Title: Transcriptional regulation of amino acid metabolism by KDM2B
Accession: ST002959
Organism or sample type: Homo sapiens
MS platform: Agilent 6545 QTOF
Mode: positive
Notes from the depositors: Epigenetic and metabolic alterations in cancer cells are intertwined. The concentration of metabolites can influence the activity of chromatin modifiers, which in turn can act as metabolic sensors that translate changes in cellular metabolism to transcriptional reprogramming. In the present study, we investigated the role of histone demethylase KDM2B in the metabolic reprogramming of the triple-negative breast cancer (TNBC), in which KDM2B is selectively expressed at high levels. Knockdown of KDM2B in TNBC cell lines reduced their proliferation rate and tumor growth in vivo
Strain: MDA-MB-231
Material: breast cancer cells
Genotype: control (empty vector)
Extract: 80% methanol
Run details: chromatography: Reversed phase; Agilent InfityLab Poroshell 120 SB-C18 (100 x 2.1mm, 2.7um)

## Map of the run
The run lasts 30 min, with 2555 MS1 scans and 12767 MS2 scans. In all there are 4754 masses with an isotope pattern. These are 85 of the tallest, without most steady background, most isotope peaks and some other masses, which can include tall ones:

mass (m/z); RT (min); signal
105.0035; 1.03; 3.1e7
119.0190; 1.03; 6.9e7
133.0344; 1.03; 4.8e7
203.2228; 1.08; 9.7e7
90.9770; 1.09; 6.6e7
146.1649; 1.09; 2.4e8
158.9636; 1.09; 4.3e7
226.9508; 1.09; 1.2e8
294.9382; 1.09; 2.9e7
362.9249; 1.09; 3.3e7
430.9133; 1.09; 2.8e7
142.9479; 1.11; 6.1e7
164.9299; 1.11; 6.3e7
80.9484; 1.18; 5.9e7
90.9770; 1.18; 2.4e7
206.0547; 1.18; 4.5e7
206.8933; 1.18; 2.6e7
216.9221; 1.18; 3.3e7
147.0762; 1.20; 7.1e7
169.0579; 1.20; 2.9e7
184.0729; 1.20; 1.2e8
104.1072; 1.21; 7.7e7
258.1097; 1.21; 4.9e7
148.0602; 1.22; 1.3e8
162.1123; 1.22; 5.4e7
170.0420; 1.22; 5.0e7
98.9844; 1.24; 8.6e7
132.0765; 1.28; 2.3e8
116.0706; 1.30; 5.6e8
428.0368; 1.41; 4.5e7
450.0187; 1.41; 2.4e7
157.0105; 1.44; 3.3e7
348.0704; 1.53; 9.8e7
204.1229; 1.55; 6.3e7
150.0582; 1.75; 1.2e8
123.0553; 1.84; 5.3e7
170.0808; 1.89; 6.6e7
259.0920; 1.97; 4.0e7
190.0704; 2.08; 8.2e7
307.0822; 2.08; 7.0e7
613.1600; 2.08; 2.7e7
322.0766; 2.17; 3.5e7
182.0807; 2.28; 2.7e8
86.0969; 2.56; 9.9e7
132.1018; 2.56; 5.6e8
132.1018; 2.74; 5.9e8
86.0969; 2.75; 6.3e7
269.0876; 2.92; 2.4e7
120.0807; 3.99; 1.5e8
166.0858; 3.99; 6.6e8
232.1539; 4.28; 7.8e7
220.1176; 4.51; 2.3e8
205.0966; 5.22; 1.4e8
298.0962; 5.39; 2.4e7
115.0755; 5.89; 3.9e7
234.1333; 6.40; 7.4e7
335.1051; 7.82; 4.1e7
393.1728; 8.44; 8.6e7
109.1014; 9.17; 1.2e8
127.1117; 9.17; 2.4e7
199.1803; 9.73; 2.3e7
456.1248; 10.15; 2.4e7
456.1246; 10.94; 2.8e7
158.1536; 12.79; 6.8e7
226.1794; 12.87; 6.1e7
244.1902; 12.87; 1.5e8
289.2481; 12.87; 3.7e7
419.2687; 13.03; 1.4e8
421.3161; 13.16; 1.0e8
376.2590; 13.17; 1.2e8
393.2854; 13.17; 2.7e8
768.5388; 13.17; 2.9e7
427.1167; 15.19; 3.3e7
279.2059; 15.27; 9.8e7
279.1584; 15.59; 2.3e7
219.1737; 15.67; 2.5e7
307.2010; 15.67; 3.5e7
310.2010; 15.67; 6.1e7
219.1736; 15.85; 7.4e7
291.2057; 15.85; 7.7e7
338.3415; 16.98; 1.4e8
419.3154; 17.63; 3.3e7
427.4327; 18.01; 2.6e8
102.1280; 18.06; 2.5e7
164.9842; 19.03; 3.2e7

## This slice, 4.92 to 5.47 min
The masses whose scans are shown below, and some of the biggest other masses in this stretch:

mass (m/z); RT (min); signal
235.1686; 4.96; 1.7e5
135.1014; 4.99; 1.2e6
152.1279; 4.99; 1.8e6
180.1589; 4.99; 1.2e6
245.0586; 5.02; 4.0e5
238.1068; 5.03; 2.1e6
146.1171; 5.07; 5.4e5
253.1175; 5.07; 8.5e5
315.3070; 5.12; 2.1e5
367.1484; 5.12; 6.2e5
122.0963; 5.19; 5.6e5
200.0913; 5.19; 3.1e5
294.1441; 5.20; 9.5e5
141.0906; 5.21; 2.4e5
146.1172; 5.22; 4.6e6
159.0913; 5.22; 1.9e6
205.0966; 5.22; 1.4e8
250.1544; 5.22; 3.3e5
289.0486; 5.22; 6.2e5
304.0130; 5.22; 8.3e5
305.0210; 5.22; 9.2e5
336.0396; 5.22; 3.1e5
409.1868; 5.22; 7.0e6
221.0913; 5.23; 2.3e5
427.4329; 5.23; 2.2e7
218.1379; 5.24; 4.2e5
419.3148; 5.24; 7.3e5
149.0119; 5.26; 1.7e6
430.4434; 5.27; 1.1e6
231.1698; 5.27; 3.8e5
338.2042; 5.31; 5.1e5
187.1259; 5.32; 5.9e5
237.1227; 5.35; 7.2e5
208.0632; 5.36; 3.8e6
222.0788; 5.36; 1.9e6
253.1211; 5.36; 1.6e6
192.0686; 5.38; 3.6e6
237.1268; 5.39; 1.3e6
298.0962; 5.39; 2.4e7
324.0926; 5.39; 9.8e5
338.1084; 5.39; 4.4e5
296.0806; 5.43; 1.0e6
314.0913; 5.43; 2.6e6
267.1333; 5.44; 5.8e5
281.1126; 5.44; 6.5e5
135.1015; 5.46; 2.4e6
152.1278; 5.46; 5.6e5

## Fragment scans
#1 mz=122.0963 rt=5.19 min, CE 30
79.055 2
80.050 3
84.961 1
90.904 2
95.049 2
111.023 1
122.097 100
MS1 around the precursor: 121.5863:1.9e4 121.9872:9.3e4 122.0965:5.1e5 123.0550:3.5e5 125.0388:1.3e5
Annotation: Best ion formula, uncertain: C8H12N+.

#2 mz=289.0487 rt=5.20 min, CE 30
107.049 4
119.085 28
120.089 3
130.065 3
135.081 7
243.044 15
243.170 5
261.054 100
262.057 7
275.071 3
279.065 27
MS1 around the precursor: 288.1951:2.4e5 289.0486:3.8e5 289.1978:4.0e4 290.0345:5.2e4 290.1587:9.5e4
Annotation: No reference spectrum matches. No confident formula. Losses from the precursor: CH2O2 to 243.044. Low-mass fragments fit 135.081 C9H11O+.

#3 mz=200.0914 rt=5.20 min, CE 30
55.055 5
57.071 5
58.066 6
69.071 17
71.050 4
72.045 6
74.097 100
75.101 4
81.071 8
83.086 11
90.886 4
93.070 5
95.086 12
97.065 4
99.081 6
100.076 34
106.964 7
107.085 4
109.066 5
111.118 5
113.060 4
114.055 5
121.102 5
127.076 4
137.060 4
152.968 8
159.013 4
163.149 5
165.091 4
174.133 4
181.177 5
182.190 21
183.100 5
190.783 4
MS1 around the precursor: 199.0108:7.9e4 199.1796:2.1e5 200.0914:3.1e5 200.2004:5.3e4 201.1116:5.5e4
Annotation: The ion is C9H14NO4+.

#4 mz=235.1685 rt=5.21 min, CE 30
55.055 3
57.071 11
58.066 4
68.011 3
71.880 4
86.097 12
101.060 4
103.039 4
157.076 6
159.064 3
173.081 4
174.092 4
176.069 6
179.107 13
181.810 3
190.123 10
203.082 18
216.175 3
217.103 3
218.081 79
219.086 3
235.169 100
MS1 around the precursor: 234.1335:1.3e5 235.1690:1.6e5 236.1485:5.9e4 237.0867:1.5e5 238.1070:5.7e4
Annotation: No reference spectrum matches. No confident formula. Losses from the precursor: C4H8 to 179.107. Low-mass fragments fit 86.097 C5H12N+, 57.071 C4H9+. Commonly read as 86.097 (leucine or isoleucine immonium), though other structures fit.

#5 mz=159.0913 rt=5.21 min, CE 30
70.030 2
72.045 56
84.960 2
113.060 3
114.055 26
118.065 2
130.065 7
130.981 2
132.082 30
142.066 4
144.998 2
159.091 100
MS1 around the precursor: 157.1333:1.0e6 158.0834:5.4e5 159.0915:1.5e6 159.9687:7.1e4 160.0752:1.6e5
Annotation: Best ion formula, uncertain: C10H11N2+.

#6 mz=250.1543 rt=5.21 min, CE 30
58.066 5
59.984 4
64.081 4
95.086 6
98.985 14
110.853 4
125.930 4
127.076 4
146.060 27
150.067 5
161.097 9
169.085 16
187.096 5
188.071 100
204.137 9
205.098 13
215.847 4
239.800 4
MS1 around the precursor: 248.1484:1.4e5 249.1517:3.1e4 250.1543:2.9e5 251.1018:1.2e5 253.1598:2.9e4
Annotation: C13H20N3O2+; most likely C13H16N2O2 as [M+NH4]+. No structure assigned. Some main peaks are unassigned, so the spectrum may be mixed.

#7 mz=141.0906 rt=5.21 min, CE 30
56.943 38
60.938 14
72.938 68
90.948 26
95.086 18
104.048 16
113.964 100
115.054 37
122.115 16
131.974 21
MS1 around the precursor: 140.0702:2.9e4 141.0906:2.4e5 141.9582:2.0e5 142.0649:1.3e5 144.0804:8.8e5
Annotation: Best ion formula, uncertain: C8H13O2+. Some main peaks are unassigned, so the spectrum may be mixed.

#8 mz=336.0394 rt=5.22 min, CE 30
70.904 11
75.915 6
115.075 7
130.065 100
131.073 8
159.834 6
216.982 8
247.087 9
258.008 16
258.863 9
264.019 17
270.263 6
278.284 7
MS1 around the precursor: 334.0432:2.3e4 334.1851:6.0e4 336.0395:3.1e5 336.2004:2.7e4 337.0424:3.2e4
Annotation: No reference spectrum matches. Tentative formulas, best first: C11H16NO7P2+, score 0.29. Low-mass fragments fit 130.065 C9H8N+, 115.075 C6H11O2+. Commonly read as 130.065 (indole methylene), though other structures fit.

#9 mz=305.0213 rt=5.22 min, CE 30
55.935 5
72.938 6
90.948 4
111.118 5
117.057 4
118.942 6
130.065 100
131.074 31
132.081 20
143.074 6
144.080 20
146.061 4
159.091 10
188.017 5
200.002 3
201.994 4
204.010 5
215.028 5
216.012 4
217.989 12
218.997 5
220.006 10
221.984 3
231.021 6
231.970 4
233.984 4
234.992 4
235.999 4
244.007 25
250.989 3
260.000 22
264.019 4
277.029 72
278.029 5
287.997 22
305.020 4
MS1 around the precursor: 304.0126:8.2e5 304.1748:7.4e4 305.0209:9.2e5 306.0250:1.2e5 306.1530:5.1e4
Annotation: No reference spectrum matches. No confident formula. Losses from the precursor: NH3 to 287.997, CO to 277.029, CH3NO to 260.000.

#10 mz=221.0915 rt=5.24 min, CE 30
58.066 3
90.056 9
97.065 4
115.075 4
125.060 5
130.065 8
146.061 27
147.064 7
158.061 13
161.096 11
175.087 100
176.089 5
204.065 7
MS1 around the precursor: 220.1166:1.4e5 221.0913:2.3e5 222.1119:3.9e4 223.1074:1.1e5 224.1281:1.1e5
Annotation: Tentatively Oxindolylalanine, NC(CC1C(=O)Nc2ccccc21)C(=O)O (C11H12N2O3, [M+H]+). Confidence 0.53.
Peak formulas, by exact mass: 204.065 C11H10NO3+ (loss of NH3) | 175.087 C10H11N2O+ (loss of CH2O2) | 158.061 C10H8NO+ (loss of CH5NO2) | 146.061 C9H8NO+ (loss of C2H5NO2) | 130.065 C9H8N+ (loss of C2H5NO3) | 125.060 C7H9O2+ (loss of C4H4N2O) | 90.056 C3H8NO2+ (loss of C8H5NO)
Ranked candidates for C11H12N2O3 [M+H]+: Oxindolylalanine, NC(CC1C(=O)Nc2ccccc21)C(=O)O 53% | 5-hydroxy-l-tryptophan, NC(Cc1c[nH]c2ccc(O)cc12)C(=O)O 4% | not listed 43%

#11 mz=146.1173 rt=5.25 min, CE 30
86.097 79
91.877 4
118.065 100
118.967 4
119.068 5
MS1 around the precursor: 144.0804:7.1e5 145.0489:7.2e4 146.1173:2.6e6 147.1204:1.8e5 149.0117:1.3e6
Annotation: The ion is C7H16NO2+.

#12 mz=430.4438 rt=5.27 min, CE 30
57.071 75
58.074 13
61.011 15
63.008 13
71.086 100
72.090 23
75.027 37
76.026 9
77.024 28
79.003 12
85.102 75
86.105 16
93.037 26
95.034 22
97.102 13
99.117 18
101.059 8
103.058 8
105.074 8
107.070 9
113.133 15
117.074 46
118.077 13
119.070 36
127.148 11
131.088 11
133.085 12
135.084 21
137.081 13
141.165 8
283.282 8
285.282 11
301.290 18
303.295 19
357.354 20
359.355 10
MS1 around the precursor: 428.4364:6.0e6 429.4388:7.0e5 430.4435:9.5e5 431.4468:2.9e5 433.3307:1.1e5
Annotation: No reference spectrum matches. No confident formula. Low-mass fragments fit 141.165 C10H21+, 119.070 C5H11O3+, 113.133 C8H17+, 107.070 C4H11O3+, 99.117 C7H15+, 97.102 C7H13+, 85.102 C6H13+, 77.024 C2H5O3+.

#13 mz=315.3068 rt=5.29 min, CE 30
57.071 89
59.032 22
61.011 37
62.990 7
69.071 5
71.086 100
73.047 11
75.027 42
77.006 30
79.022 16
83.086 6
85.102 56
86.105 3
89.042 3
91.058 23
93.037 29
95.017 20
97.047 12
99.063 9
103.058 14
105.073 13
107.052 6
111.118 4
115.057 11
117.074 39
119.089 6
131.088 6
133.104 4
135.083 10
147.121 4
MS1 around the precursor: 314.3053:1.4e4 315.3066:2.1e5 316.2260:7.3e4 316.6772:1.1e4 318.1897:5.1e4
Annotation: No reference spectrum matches. No confident formula. Low-mass fragments fit 85.102 C6H13+, 83.086 C6H11+, 71.086 C5H11+.

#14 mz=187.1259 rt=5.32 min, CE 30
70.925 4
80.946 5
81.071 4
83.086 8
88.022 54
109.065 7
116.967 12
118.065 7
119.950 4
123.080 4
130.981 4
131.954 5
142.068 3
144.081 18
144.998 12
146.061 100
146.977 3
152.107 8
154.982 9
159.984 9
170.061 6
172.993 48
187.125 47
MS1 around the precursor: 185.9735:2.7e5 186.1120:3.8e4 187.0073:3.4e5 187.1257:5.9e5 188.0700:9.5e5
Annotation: Best ion formula, uncertain: C9H19N2S+. A better scan would help confirm this. Some main peaks are unassigned, so the spectrum may be mixed.

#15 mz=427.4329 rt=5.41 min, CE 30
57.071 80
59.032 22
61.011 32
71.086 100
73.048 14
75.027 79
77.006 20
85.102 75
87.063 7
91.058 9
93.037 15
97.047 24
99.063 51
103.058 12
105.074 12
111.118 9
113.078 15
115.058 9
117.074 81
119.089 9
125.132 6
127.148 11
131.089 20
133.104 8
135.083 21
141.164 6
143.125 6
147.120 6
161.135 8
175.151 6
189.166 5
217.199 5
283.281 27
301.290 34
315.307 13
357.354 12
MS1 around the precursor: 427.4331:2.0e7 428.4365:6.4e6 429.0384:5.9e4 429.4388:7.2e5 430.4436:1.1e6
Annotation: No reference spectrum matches. No confident formula. Low-mass fragments fit 141.164 C10H21+, 111.118 C8H15+, 85.102 C6H13+, 71.086 C5H11+.

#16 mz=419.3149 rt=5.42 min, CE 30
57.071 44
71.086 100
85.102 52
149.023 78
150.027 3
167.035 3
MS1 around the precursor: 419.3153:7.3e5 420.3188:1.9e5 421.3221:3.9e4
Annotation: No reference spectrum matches. No confident formula. Low-mass fragments fit 85.102 C6H13+, 71.086 C5H11+.

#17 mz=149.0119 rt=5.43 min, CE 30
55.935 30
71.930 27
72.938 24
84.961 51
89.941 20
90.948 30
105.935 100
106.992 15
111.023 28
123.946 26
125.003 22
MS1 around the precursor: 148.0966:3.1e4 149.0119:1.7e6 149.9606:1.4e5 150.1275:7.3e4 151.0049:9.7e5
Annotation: Reads as inorganic or metal-containing ion. Confidence 0.80.

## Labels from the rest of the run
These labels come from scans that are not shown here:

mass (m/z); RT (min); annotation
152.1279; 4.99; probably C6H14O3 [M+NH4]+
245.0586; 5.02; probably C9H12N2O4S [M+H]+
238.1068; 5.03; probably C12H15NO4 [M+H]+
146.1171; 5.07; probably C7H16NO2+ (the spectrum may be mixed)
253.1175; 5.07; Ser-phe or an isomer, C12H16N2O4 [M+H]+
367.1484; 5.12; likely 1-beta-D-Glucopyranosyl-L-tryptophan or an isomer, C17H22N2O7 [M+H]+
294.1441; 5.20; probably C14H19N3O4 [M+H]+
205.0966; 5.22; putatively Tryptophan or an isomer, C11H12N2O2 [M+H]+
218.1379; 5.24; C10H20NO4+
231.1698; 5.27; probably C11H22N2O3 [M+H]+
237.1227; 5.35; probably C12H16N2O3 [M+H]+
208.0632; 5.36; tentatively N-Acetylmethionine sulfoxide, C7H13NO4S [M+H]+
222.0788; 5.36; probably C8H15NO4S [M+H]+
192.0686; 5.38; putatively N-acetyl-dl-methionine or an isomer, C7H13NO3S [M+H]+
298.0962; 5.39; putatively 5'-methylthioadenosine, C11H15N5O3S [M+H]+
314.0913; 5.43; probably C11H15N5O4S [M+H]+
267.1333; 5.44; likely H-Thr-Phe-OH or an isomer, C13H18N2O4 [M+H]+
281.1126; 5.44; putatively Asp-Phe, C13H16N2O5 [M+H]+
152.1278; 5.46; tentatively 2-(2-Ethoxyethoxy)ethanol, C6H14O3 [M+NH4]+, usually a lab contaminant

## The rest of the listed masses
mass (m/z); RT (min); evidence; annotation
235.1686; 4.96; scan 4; unknown
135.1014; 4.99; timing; probably [M+H]+ of the molecule that gives 152.1279 (C6H14O3)
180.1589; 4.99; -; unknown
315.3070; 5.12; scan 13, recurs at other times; unknown (perhaps background, or a peak's tail)
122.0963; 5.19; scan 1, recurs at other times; tentatively C8H12N+ (perhaps background, or a peak's tail)
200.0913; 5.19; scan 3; probably C9H14NO4+
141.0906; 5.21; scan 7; tentatively C8H13O2+ (the spectrum may be mixed)
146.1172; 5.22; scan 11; probably C7H16NO2+
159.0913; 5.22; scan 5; tentatively C10H11N2+
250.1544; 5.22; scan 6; probably C13H16N2O2 [M+NH4]+ (the spectrum may be mixed)
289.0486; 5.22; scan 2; unknown
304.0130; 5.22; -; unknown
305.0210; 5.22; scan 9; unknown
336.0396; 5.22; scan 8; unknown
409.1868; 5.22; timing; probably [2M+H]+ of the molecule that gives 205.0966 (putatively Tryptophan or an isomer)
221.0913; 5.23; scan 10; tentatively Oxindolylalanine, C11H12N2O3 [M+H]+
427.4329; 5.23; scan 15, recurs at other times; unknown (perhaps background, or a peak's tail)
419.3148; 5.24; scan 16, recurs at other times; unknown (perhaps background, or a peak's tail)
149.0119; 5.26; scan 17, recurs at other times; probably an inorganic or metal-containing ion (perhaps background, or a peak's tail)
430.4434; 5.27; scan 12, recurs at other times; unknown (perhaps background, or a peak's tail)
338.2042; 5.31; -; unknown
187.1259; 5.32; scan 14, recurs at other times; tentatively C9H19N2S+ (the spectrum may be mixed) (perhaps background, or a peak's tail)
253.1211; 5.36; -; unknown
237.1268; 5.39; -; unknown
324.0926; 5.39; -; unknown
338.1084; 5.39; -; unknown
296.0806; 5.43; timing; probably [M+H-H2O]+ of the molecule that gives 314.0913 (C11H15N5O4S)
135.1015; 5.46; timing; probably [M+H]+ of the molecule that gives 152.1278 (tentatively 2-(2-Ethoxyethoxy)ethanol), usually a lab contaminant

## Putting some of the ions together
- At 4.99 min, 2 masses probably come from one molecule, C6H14O3: 152.1279 [M+NH4]+ and 135.1014 [M+H]+.
- At 5.22 min, 2 masses probably come from one molecule, putatively Tryptophan or an isomer (C11H12N2O2): 205.0966 [M+H]+ and 409.1868 [2M+H]+.
- At 5.43 min, 2 masses probably come from one molecule, C11H15N5O4S: 314.0913 [M+H]+ and 296.0806 [M+H-H2O]+.
- At 5.46 min, 2 masses probably come from one molecule, tentatively 2-(2-Ethoxyethoxy)ethanol (C6H14O3), usually a lab contaminant: 152.1278 [M+NH4]+ and 135.1015 [M+H]+.